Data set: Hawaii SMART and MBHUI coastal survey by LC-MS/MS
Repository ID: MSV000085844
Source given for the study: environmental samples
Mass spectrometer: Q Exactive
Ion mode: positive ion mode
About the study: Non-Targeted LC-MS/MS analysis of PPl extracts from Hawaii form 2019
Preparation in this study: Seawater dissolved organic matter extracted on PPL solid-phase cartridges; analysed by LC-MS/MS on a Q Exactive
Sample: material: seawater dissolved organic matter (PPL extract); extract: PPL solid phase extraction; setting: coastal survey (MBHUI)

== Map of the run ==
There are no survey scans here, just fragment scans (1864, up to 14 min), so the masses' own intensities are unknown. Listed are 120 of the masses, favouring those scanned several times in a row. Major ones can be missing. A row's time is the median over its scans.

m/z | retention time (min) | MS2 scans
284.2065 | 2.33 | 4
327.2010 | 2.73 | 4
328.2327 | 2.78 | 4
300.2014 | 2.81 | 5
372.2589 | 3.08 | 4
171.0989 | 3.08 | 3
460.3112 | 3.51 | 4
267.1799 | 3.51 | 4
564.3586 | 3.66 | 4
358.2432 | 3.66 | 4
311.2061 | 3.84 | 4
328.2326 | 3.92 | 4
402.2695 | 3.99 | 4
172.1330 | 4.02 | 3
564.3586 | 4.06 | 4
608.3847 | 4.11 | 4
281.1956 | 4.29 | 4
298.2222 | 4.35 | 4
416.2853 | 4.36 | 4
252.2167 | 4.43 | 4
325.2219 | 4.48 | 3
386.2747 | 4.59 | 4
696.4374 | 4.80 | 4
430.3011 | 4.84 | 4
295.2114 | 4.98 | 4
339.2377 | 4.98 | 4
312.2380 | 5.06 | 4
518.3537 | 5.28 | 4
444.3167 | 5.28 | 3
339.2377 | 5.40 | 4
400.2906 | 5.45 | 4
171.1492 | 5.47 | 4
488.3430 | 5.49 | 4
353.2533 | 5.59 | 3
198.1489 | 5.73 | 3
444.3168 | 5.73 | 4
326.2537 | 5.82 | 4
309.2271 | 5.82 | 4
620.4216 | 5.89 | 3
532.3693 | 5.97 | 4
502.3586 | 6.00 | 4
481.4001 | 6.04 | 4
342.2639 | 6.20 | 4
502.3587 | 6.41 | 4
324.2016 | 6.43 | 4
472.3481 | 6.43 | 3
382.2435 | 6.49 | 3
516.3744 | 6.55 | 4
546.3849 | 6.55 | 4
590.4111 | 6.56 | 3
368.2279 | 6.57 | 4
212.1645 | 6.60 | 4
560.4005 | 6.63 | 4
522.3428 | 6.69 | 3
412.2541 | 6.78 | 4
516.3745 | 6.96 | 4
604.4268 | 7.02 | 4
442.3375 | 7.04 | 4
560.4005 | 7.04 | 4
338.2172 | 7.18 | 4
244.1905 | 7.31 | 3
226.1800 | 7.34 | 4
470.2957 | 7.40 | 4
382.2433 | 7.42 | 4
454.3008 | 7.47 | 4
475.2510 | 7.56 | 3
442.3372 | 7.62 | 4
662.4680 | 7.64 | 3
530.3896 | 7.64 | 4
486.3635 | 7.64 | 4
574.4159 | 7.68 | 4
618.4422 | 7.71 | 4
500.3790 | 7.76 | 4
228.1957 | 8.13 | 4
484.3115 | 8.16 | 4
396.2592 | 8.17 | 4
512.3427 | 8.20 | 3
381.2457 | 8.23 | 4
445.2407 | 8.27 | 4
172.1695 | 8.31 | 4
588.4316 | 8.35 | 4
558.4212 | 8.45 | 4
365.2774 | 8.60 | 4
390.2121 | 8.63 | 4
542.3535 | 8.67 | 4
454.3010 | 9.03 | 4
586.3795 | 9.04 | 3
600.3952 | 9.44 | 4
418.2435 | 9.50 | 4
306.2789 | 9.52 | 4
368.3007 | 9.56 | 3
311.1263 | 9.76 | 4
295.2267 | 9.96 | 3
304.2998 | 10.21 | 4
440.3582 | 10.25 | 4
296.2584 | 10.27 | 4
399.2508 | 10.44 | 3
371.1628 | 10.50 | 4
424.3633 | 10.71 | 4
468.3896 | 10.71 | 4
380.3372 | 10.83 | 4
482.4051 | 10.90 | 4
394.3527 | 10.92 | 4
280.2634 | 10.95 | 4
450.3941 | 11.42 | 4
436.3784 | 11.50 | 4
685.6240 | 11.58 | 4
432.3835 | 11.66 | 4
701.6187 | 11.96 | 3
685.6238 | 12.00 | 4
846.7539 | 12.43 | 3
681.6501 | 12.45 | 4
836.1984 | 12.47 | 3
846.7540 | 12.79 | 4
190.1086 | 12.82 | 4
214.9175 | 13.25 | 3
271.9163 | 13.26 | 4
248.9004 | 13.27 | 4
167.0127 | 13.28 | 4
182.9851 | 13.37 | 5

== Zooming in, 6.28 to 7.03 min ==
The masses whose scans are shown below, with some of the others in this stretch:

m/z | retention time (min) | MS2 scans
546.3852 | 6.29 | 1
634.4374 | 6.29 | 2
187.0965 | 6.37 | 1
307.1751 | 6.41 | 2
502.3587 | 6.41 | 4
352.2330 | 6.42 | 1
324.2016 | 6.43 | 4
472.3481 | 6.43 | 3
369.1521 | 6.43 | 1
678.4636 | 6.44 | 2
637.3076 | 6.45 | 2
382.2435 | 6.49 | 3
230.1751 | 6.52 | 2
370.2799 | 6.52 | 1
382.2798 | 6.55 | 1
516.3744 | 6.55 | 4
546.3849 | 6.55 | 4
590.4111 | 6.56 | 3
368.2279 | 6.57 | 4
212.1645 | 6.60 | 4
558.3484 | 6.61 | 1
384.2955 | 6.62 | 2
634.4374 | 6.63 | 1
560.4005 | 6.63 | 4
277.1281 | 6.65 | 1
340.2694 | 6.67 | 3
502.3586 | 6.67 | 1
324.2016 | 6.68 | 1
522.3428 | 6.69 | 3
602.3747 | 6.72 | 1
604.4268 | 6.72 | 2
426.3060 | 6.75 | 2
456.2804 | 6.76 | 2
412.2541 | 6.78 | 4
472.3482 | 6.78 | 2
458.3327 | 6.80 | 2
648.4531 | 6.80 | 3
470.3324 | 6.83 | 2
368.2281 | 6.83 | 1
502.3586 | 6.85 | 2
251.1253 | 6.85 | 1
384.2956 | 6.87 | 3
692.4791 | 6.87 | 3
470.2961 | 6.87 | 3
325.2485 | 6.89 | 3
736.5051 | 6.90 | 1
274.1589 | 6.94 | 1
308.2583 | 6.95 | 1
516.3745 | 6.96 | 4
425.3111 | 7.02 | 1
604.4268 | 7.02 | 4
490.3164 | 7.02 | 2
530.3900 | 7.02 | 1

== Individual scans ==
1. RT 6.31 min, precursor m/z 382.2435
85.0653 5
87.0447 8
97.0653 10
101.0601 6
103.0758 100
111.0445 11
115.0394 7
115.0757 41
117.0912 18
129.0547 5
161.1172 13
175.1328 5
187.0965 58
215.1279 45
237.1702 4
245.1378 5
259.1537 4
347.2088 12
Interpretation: C17H36NO8+; most likely C17H32O8 as [M+NH4]+. No structure assigned. This scan alone may not settle the call.
Peak formulas, by exact mass:
  237.1702 C11H25O5+
  187.0965 C9H15O4+
  175.1328 C9H19O3+
  161.1172 C8H17O3+
  129.0547 C6H9O3+
  117.0912 C6H13O2+
  115.0757 C6H11O2+
  115.0394 C5H7O3+
  111.0445 C6H7O2+
  103.0758 C5H11O2+
  101.0601 C5H9O2+
  97.0653 C6H9O+
  87.0447 C4H7O2+
  85.0653 C5H9O+
Ranked candidates for C17H32O8 [M+NH4]+:
  0.16 O=C(O)CCCCCCCC(=O)OCCOCCOCCOCCO (in silico)
  0.84 not listed

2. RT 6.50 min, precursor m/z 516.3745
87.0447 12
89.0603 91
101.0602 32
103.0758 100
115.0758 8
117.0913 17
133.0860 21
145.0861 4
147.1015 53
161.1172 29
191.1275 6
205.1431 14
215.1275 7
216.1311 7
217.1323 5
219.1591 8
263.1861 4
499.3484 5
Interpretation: C24H54NO10+; most likely C24H50O10 as [M+NH4]+. No structure assigned. Likely class: Organooxygen compounds.
Peak formulas, by exact mass:
  499.3484 C24H51O10+
  263.1861 C13H27O5+
  219.1591 C11H23O4+
  215.1275 C11H19O4+
  205.1431 C10H21O4+
  191.1275 C9H19O4+
  161.1172 C8H17O3+
  147.1015 C7H15O3+
  145.0861 C7H13O3+
  133.0860 C6H13O3+
  117.0913 C6H13O2+
  115.0758 C6H11O2+
  103.0758 C5H11O2+
  101.0602 C5H9O2+
  89.0603 C4H9O2+
  87.0447 C4H7O2+

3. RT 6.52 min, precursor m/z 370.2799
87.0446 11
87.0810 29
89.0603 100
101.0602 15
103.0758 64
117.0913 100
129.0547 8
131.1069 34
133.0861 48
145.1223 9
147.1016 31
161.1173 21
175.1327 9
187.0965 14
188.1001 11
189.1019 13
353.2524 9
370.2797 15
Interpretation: C17H40NO7+; most likely C17H36O7 as [M+NH4]+. No structure assigned. Likely class: Organooxygen compounds.
Peak formulas, by exact mass:
  370.2797 precursor
  187.0965 C9H15O4+
  175.1327 C9H19O3+
  161.1173 C8H17O3+
  147.1016 C7H15O3+
  145.1223 C8H17O2+
  133.0861 C6H13O3+
  131.1069 C7H15O2+
  129.0547 C6H9O3+
  117.0913 C6H13O2+
  103.0758 C5H11O2+
  101.0602 C5H9O2+
  89.0603 C4H9O2+
  87.0810 C5H11O+
  87.0446 C4H7O2+
Ranked candidates for C17H36O7 [M+NH4]+:
  0.28 CCCOCCOCCOCCOCCOCCOCCOCC
  0.72 not listed

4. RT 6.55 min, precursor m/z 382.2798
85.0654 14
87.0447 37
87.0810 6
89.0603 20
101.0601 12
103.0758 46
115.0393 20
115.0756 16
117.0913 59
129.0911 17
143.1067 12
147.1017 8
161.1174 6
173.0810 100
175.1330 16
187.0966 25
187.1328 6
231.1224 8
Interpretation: Ion formula probably C18H40NO7+.
Peak formulas, by exact mass:
  187.1328 C10H19O3+
  187.0966 C9H15O4+
  175.1330 C9H19O3+
  173.0810 C8H13O4+
  161.1174 C8H17O3+
  147.1017 C7H15O3+
  143.1067 C8H15O2+
  129.0911 C7H13O2+
  117.0913 C6H13O2+
  115.0756 C6H11O2+
  115.0393 C5H7O3+
  103.0758 C5H11O2+
  101.0601 C5H9O2+
  89.0603 C4H9O2+
  87.0810 C5H11O+
  87.0447 C4H7O2+
  85.0654 C5H9O+

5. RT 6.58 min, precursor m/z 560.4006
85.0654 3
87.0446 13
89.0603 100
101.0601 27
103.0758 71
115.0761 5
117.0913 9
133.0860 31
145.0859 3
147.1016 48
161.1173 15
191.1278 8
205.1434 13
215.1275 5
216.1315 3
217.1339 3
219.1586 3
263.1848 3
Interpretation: C26H58NO11+; most likely C26H54O11 as [M+NH4]+. No structure assigned. Likely class: Organooxygen compounds.
Peak formulas, by exact mass:
  215.1275 C11H19O4+
  205.1434 C10H21O4+
  191.1278 C9H19O4+
  161.1173 C8H17O3+
  147.1016 C7H15O3+
  133.0860 C6H13O3+
  117.0913 C6H13O2+
  115.0761 C6H11O2+
  103.0758 C5H11O2+
  101.0601 C5H9O2+
  89.0603 C4H9O2+
  87.0446 C4H7O2+

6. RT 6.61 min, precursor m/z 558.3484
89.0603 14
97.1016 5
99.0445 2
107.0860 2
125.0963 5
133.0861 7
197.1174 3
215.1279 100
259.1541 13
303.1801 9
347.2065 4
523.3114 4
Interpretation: C25H52NO12+; most likely C25H48O12 as [M+NH4]+. No structure assigned.
Peak formulas, by exact mass:
  523.3114 C25H47O11+
  259.1541 C13H23O5+
  215.1279 C11H19O4+
  133.0861 C6H13O3+
  125.0963 C8H13O+
  97.1016 C7H13+
  89.0603 C4H9O2+
Ranked candidates for C25H48O12 [M+NH4]+:
  0.13 O=C(O)CCCCCCCC(=O)OCCOCCOCCOCCOCCOCCOCCOCCO (in silico)
  0.09 O=C(CCCCCCCC(=O)OCCOCCOCCOCCO)OCCOCCOCCOCCO (in silico)
  0.78 not listed

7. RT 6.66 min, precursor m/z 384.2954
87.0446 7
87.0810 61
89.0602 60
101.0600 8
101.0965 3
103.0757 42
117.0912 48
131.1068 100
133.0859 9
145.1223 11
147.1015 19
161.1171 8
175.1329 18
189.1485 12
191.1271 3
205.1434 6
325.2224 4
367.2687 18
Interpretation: C18H42NO7+; most likely C18H38O7 as [M+NH4]+. No structure assigned. Likely class: Organooxygen compounds.
Peak formulas, by exact mass:
  205.1434 C10H21O4+
  189.1485 C10H21O3+
  175.1329 C9H19O3+
  161.1171 C8H17O3+
  147.1015 C7H15O3+
  145.1223 C8H17O2+
  133.0859 C6H13O3+
  131.1068 C7H15O2+
  117.0912 C6H13O2+
  103.0757 C5H11O2+
  101.0600 C5H9O2+
  89.0602 C4H9O2+
  87.0810 C5H11O+
  87.0446 C4H7O2+
Ranked candidates for C18H38O7 [M+NH4]+:
  0.11 CCCOCCOCCOCCOCCOCCOCCOCCC
  0.89 not listed

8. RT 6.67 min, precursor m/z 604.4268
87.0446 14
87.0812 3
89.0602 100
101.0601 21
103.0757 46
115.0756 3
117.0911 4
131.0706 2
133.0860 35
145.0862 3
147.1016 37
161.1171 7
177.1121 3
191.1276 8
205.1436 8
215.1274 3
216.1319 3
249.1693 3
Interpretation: C28H62NO12+; most likely C28H58O12 as [M+NH4]+. No structure assigned. Likely class: Organooxygen compounds.
Peak formulas, by exact mass:
  205.1436 C10H21O4+
  191.1276 C9H19O4+
  161.1171 C8H17O3+
  147.1016 C7H15O3+
  133.0860 C6H13O3+
  117.0911 C6H13O2+
  103.0757 C5H11O2+
  101.0601 C5H9O2+
  89.0602 C4H9O2+
  87.0446 C4H7O2+

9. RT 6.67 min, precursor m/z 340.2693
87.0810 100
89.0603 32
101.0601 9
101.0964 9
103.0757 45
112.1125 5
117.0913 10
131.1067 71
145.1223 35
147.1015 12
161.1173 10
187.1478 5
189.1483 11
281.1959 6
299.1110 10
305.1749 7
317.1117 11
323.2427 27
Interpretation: C16H38NO6+; most likely C16H34O6 as [M+NH4]+. No structure assigned. Likely class: Organooxygen compounds.
Peak formulas, by exact mass:
  281.1959 C13H29O6+
  187.1478 C14H19+
  161.1173 C8H17O3+
  147.1015 C7H15O3+
  145.1223 C8H17O2+
  131.1067 C7H15O2+
  117.0913 C6H13O2+
  103.0757 C5H11O2+
  101.0964 C6H13O+
  101.0601 C5H9O2+
  89.0603 C4H9O2+
  87.0810 C5H11O+

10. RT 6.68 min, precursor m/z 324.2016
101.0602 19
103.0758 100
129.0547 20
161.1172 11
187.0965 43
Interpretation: C14H30NO7+; most likely C14H26O7 as [M+NH4]+. No structure assigned.
Peak formulas, by exact mass:
  161.1172 C8H17O3+
  129.0547 C6H9O3+
  103.0758 C5H11O2+
  101.0602 C5H9O2+

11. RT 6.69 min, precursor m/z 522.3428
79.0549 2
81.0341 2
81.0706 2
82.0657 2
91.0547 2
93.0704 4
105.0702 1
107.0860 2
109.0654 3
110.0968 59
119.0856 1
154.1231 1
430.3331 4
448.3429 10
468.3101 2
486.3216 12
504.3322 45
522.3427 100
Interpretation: Ion formula C29H48NO7+; adduct and structure open.
Peak formulas, by exact mass:
  522.3427 precursor
  504.3322 C29H46NO6+
  486.3216 C29H44NO5+
  448.3429 C27H46NO4+
  430.3331 C27H44NO3+
  110.0968 C7H12N+
  109.0654 C7H9O+
  93.0704 C7H9+
  81.0706 C6H9+

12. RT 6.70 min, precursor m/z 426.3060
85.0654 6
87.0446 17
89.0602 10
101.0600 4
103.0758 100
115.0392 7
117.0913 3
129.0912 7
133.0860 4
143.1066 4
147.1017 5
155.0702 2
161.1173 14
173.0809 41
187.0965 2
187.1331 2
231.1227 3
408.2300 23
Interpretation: C20H44NO8+; most likely C20H40O8 as [M+NH4]+. No structure assigned.
Peak formulas, by exact mass:
  173.0809 C8H13O4+
  161.1173 C8H17O3+
  147.1017 C7H15O3+
  129.0912 C7H13O2+
  115.0392 C5H7O3+
  103.0758 C5H11O2+
  89.0602 C4H9O2+
  87.0446 C4H7O2+
  85.0654 C5H9O+

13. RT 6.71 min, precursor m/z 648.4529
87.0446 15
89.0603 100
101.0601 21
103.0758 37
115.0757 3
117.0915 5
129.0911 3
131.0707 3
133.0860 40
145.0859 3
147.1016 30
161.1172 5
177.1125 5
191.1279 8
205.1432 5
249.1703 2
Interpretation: C30H66NO13+; most likely C30H62O13 as [M+NH4]+. No structure assigned. Likely class: Organooxygen compounds.
Peak formulas, by exact mass:
  205.1432 C10H21O4+
  191.1279 C9H19O4+
  177.1125 C8H17O4+
  161.1172 C8H17O3+
  147.1016 C7H15O3+
  133.0860 C6H13O3+
  117.0915 C6H13O2+
  103.0758 C5H11O2+
  101.0601 C5H9O2+
  89.0603 C4H9O2+
  87.0446 C4H7O2+

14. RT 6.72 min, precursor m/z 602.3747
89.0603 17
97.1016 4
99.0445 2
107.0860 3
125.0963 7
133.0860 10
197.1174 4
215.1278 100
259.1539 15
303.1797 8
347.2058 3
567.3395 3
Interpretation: C27H56NO13+; most likely C27H52O13 as [M+NH4]+. No structure assigned.
Peak formulas, by exact mass:
  259.1539 C13H23O5+
  215.1278 C11H19O4+
  133.0860 C6H13O3+
  125.0963 C8H13O+
  97.1016 C7H13+
  89.0603 C4H9O2+
Ranked candidates for C27H52O13 [M+NH4]+:
  0.15 O=C(O)CCCCCCCC(=O)OCCOCCOCCOCCOCCOCCOCCOCCOCCO (in silico)
  0.07 O=C(CCCCCCCC(=O)OCCOCCOCCOCCOCCO)OCCOCCOCCOCCO (in silico)
  0.78 not listed

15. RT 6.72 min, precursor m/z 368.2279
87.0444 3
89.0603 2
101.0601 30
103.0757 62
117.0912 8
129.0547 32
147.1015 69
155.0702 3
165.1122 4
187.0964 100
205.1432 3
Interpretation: C16H34NO8+; most likely C16H30O8 as [M+NH4]+. No structure assigned.
Peak formulas, by exact mass:
  187.0964 C9H15O4+
  147.1015 C7H15O3+
  129.0547 C6H9O3+
  117.0912 C6H13O2+
  103.0757 C5H11O2+
  101.0601 C5H9O2+

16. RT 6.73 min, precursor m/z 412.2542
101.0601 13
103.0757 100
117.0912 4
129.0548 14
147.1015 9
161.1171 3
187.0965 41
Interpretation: Ion formula probably C18H38NO9+.
Peak formulas, by exact mass:
  187.0965 C9H15O4+
  147.1015 C7H15O3+
  129.0548 C6H9O3+
  103.0757 C5H11O2+
  101.0601 C5H9O2+

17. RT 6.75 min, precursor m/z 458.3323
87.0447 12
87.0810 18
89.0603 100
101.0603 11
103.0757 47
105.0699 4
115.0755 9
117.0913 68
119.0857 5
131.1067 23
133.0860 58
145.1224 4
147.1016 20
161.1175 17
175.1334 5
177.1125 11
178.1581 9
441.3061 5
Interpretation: C21H48NO9+; most likely C21H44O9 as [M+NH4]+. No structure assigned. Likely class: Organooxygen compounds.
Peak formulas, by exact mass:
  441.3061 C21H45O9+
  177.1125 C8H17O4+
  175.1334 C9H19O3+
  161.1175 C8H17O3+
  147.1016 C7H15O3+
  145.1224 C8H17O2+
  133.0860 C6H13O3+
  131.1067 C7H15O2+
  119.0857 C9H11+
  117.0913 C6H13O2+
  115.0755 C6H11O2+
  105.0699 C8H9+
  103.0757 C5H11O2+
  101.0603 C5H9O2+
  89.0603 C4H9O2+
  87.0810 C5H11O+
  87.0447 C4H7O2+
Ranked candidates for C21H44O9 [M+NH4]+:
  0.25 CCCOCCOCCOCCOCCOCCOCCOCCOCCOCC
  0.08 CCOCCOCCOCCOCCOCCOCCOCCOCCOC(C)C
  0.03 CCCCOCCOCCOCCOCCOCCOCCOCCOCCOC
  0.64 not listed

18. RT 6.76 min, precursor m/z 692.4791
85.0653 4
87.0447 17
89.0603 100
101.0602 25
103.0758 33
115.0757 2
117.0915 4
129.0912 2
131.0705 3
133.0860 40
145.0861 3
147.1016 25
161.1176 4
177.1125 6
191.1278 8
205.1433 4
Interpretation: C32H70NO14+; most likely C32H66O14 as [M+NH4]+. No structure assigned. Likely class: Organooxygen compounds.
Peak formulas, by exact mass:
  191.1278 C9H19O4+
  177.1125 C8H17O4+
  147.1016 C7H15O3+
  133.0860 C6H13O3+
  103.0758 C5H11O2+
  101.0602 C5H9O2+
  89.0603 C4H9O2+
  87.0447 C4H7O2+

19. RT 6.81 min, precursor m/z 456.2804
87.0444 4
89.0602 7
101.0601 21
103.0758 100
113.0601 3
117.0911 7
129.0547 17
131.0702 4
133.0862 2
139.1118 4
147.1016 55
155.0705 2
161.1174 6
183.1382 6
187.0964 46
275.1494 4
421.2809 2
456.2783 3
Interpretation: C20H42NO10+; most likely C20H38O10 as [M+NH4]+. No structure assigned.
Peak formulas, by exact mass:
  456.2783 precursor
  187.0964 C9H15O4+
  183.1382 C11H19O2+
  161.1174 C8H17O3+
  147.1016 C7H15O3+
  131.0702 C6H11O3+
  129.0547 C6H9O3+
  117.0911 C6H13O2+
  103.0758 C5H11O2+
  101.0601 C5H9O2+
  89.0602 C4H9O2+
  87.0444 C4H7O2+

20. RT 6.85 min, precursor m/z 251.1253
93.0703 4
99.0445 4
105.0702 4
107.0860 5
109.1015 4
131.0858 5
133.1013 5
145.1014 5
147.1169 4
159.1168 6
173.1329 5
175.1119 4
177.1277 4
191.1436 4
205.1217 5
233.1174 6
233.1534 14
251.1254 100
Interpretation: C12H20NaO4+; most likely C12H20O4 as [M+Na]+. No structure assigned.
Peak formulas, by exact mass:
  251.1254 precursor
  177.1277 C12H17O+
  175.1119 C12H15O+
  159.1168 C12H15+
  147.1169 C11H15+
  145.1014 C11H13+
  133.1013 C10H13+
  131.0858 C10H11+
  109.1015 C8H13+
  107.0860 C8H11+
  105.0702 C8H9+
  99.0445 C5H7O2+
  93.0703 C7H9+

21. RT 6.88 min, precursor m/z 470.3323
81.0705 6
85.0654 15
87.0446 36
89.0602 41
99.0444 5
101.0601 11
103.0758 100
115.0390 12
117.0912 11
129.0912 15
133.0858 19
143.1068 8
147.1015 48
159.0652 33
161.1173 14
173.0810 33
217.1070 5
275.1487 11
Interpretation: Candidate ion formulas, none certain: C22H48NO9+ 0.74. The first would be C22H44O9 as [M+NH4]+. Assuming C22H48NO9+: assigned product ions: 217.1070 C10H17O5+, 173.0810 C8H13O4+, 161.1173 C8H17O3+, 159.0652 C7H11O4+, 147.1015 C7H15O3+, 143.1068 C8H15O2+, 133.0858 C6H13O3+, 129.0912 C7H13O2+, 117.0912 C6H13O2+, 115.0390 C5H7O3+, 103.0758 C5H11O2+, 101.0601 C5H9O2+, 99.0444 C5H7O2+, 89.0602 C4H9O2+, 87.0446 C4H7O2+, 85.0654 C5H9O+, 81.0705 C6H9+. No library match.

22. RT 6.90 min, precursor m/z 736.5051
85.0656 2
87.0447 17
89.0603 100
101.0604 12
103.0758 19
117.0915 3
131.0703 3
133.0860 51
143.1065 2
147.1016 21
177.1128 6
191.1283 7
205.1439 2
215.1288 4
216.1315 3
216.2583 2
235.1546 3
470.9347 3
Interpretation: By mass alone: 147.1016 C7H15O3+, 133.0860 C6H13O3+, 103.0758 C5H11O2+, 101.0604 C5H9O2+, 89.0603 C4H9O2+, 87.0447 C4H7O2+. Formula: undetermined. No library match.

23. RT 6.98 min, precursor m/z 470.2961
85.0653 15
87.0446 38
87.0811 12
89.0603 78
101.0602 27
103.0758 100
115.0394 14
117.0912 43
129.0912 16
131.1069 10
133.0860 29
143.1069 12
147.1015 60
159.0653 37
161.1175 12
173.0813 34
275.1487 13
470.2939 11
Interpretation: C21H44NO10+; most likely C21H40O10 as [M+NH4]+. No structure assigned.
Peak formulas, by exact mass:
  470.2939 precursor
  173.0813 C8H13O4+
  161.1175 C8H17O3+
  159.0653 C7H11O4+
  147.1015 C7H15O3+
  143.1069 C8H15O2+
  133.0860 C6H13O3+
  131.1069 C7H15O2+
  129.0912 C7H13O2+
  117.0912 C6H13O2+
  115.0394 C5H7O3+
  103.0758 C5H11O2+
  101.0602 C5H9O2+
  89.0603 C4H9O2+
  87.0811 C5H11O+
  87.0446 C4H7O2+
  85.0653 C5H9O+

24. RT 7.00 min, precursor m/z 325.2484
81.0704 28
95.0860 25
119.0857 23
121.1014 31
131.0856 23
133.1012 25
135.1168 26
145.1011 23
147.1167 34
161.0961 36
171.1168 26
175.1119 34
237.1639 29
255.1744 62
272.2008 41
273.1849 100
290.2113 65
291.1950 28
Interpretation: Ion formula probably C18H33N2O3+. The call may need more than this one scan.
Peak formulas, by exact mass:
  272.2008 C18H26NO+
  175.1119 C12H15O+
  171.1168 C13H15+
  161.0961 C11H13O+
  147.1167 C11H15+
  145.1011 C11H13+
  135.1168 C10H15+
  133.1012 C10H13+
  131.0856 C10H11+
  121.1014 C9H13+
  119.0857 C9H11+
  95.0860 C7H11+
  81.0704 C6H9+

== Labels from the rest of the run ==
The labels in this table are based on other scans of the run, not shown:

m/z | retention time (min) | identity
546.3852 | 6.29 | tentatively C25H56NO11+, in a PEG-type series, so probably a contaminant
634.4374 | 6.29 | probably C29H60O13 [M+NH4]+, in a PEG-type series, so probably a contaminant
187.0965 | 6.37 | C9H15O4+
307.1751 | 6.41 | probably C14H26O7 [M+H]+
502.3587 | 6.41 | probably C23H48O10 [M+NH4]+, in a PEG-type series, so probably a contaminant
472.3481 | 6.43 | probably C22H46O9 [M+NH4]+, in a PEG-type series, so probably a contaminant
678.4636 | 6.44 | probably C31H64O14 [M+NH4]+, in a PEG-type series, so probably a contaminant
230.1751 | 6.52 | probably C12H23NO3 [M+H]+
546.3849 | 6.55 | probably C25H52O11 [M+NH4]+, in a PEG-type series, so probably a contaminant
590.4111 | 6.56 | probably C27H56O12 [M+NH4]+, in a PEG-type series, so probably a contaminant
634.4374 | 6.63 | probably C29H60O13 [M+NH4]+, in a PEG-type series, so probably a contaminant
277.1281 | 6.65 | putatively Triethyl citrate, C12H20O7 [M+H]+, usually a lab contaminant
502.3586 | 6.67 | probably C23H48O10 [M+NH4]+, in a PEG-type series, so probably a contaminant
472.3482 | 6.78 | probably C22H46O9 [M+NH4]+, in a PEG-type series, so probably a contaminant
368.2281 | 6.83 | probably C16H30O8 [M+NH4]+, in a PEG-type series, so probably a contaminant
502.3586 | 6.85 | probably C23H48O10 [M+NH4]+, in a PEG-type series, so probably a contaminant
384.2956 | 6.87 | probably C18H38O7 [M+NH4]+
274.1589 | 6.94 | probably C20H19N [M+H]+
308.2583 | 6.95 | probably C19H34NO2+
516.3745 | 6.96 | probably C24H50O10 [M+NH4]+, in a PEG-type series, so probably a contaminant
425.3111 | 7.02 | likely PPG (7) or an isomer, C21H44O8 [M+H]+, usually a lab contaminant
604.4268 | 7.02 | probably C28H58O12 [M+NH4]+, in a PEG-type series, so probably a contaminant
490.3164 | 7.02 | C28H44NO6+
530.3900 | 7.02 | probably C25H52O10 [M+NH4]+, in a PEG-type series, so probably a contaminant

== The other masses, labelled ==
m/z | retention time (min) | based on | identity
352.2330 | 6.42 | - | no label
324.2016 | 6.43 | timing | probably [M+NH4]+ of the molecule that gives 307.1751 (C14H26O7)
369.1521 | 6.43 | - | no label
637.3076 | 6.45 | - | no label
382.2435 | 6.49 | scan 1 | probably C17H32O8 [M+NH4]+
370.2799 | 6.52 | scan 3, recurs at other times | probably C17H36O7 [M+NH4]+ (perhaps background, or a peak's tail)
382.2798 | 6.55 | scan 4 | tentatively C18H40NO7+
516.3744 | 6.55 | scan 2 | probably C24H50O10 [M+NH4]+, in a PEG-type series, so probably a contaminant
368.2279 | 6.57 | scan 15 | probably C16H30O8 [M+NH4]+, in a PEG-type series, so probably a contaminant
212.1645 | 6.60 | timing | probably [M+H-H2O]+ of the molecule that gives 230.1751 (C12H23NO3)
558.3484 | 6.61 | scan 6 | probably C25H48O12 [M+NH4]+
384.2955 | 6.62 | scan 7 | probably C18H38O7 [M+NH4]+
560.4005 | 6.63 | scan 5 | probably C26H54O11 [M+NH4]+, in a PEG-type series, so probably a contaminant
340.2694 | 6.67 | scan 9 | probably C16H34O6 [M+NH4]+
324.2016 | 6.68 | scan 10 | probably C14H26O7 [M+NH4]+, in a PEG-type series, so probably a contaminant
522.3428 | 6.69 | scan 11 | C29H48NO7+
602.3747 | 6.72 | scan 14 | probably C27H52O13 [M+NH4]+
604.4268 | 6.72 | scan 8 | probably C28H58O12 [M+NH4]+, in a PEG-type series, so probably a contaminant
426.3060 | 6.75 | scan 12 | probably C20H40O8 [M+NH4]+
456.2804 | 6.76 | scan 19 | probably C20H38O10 [M+NH4]+, in a PEG-type series, so probably a contaminant
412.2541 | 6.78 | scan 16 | tentatively C18H38NO9+, in a PEG-type series, so probably a contaminant
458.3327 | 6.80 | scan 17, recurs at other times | probably C21H44O9 [M+NH4]+ (perhaps background, or a peak's tail)
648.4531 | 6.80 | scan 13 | probably C30H62O13 [M+NH4]+, in a PEG-type series, so probably a contaminant
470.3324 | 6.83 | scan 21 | no label
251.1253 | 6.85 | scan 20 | probably C12H20O4 [M+Na]+
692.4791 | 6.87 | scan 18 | probably C32H66O14 [M+NH4]+, in a PEG-type series, so probably a contaminant
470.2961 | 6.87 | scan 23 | probably C21H40O10 [M+NH4]+
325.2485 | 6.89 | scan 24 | tentatively C18H33N2O3+
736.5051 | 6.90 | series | likely a PEG-type polymer or detergent, one of a series 44.026 Da apart in neutral mass

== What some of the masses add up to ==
- At 6.41 min, 2 masses probably come from one molecule, C14H26O7: 307.1751 [M+H]+ and 324.2016 [M+NH4]+.
- At 6.52 min, 2 masses probably come from one molecule, C12H23NO3: 230.1751 [M+H]+ and 212.1645 [M+H-H2O]+.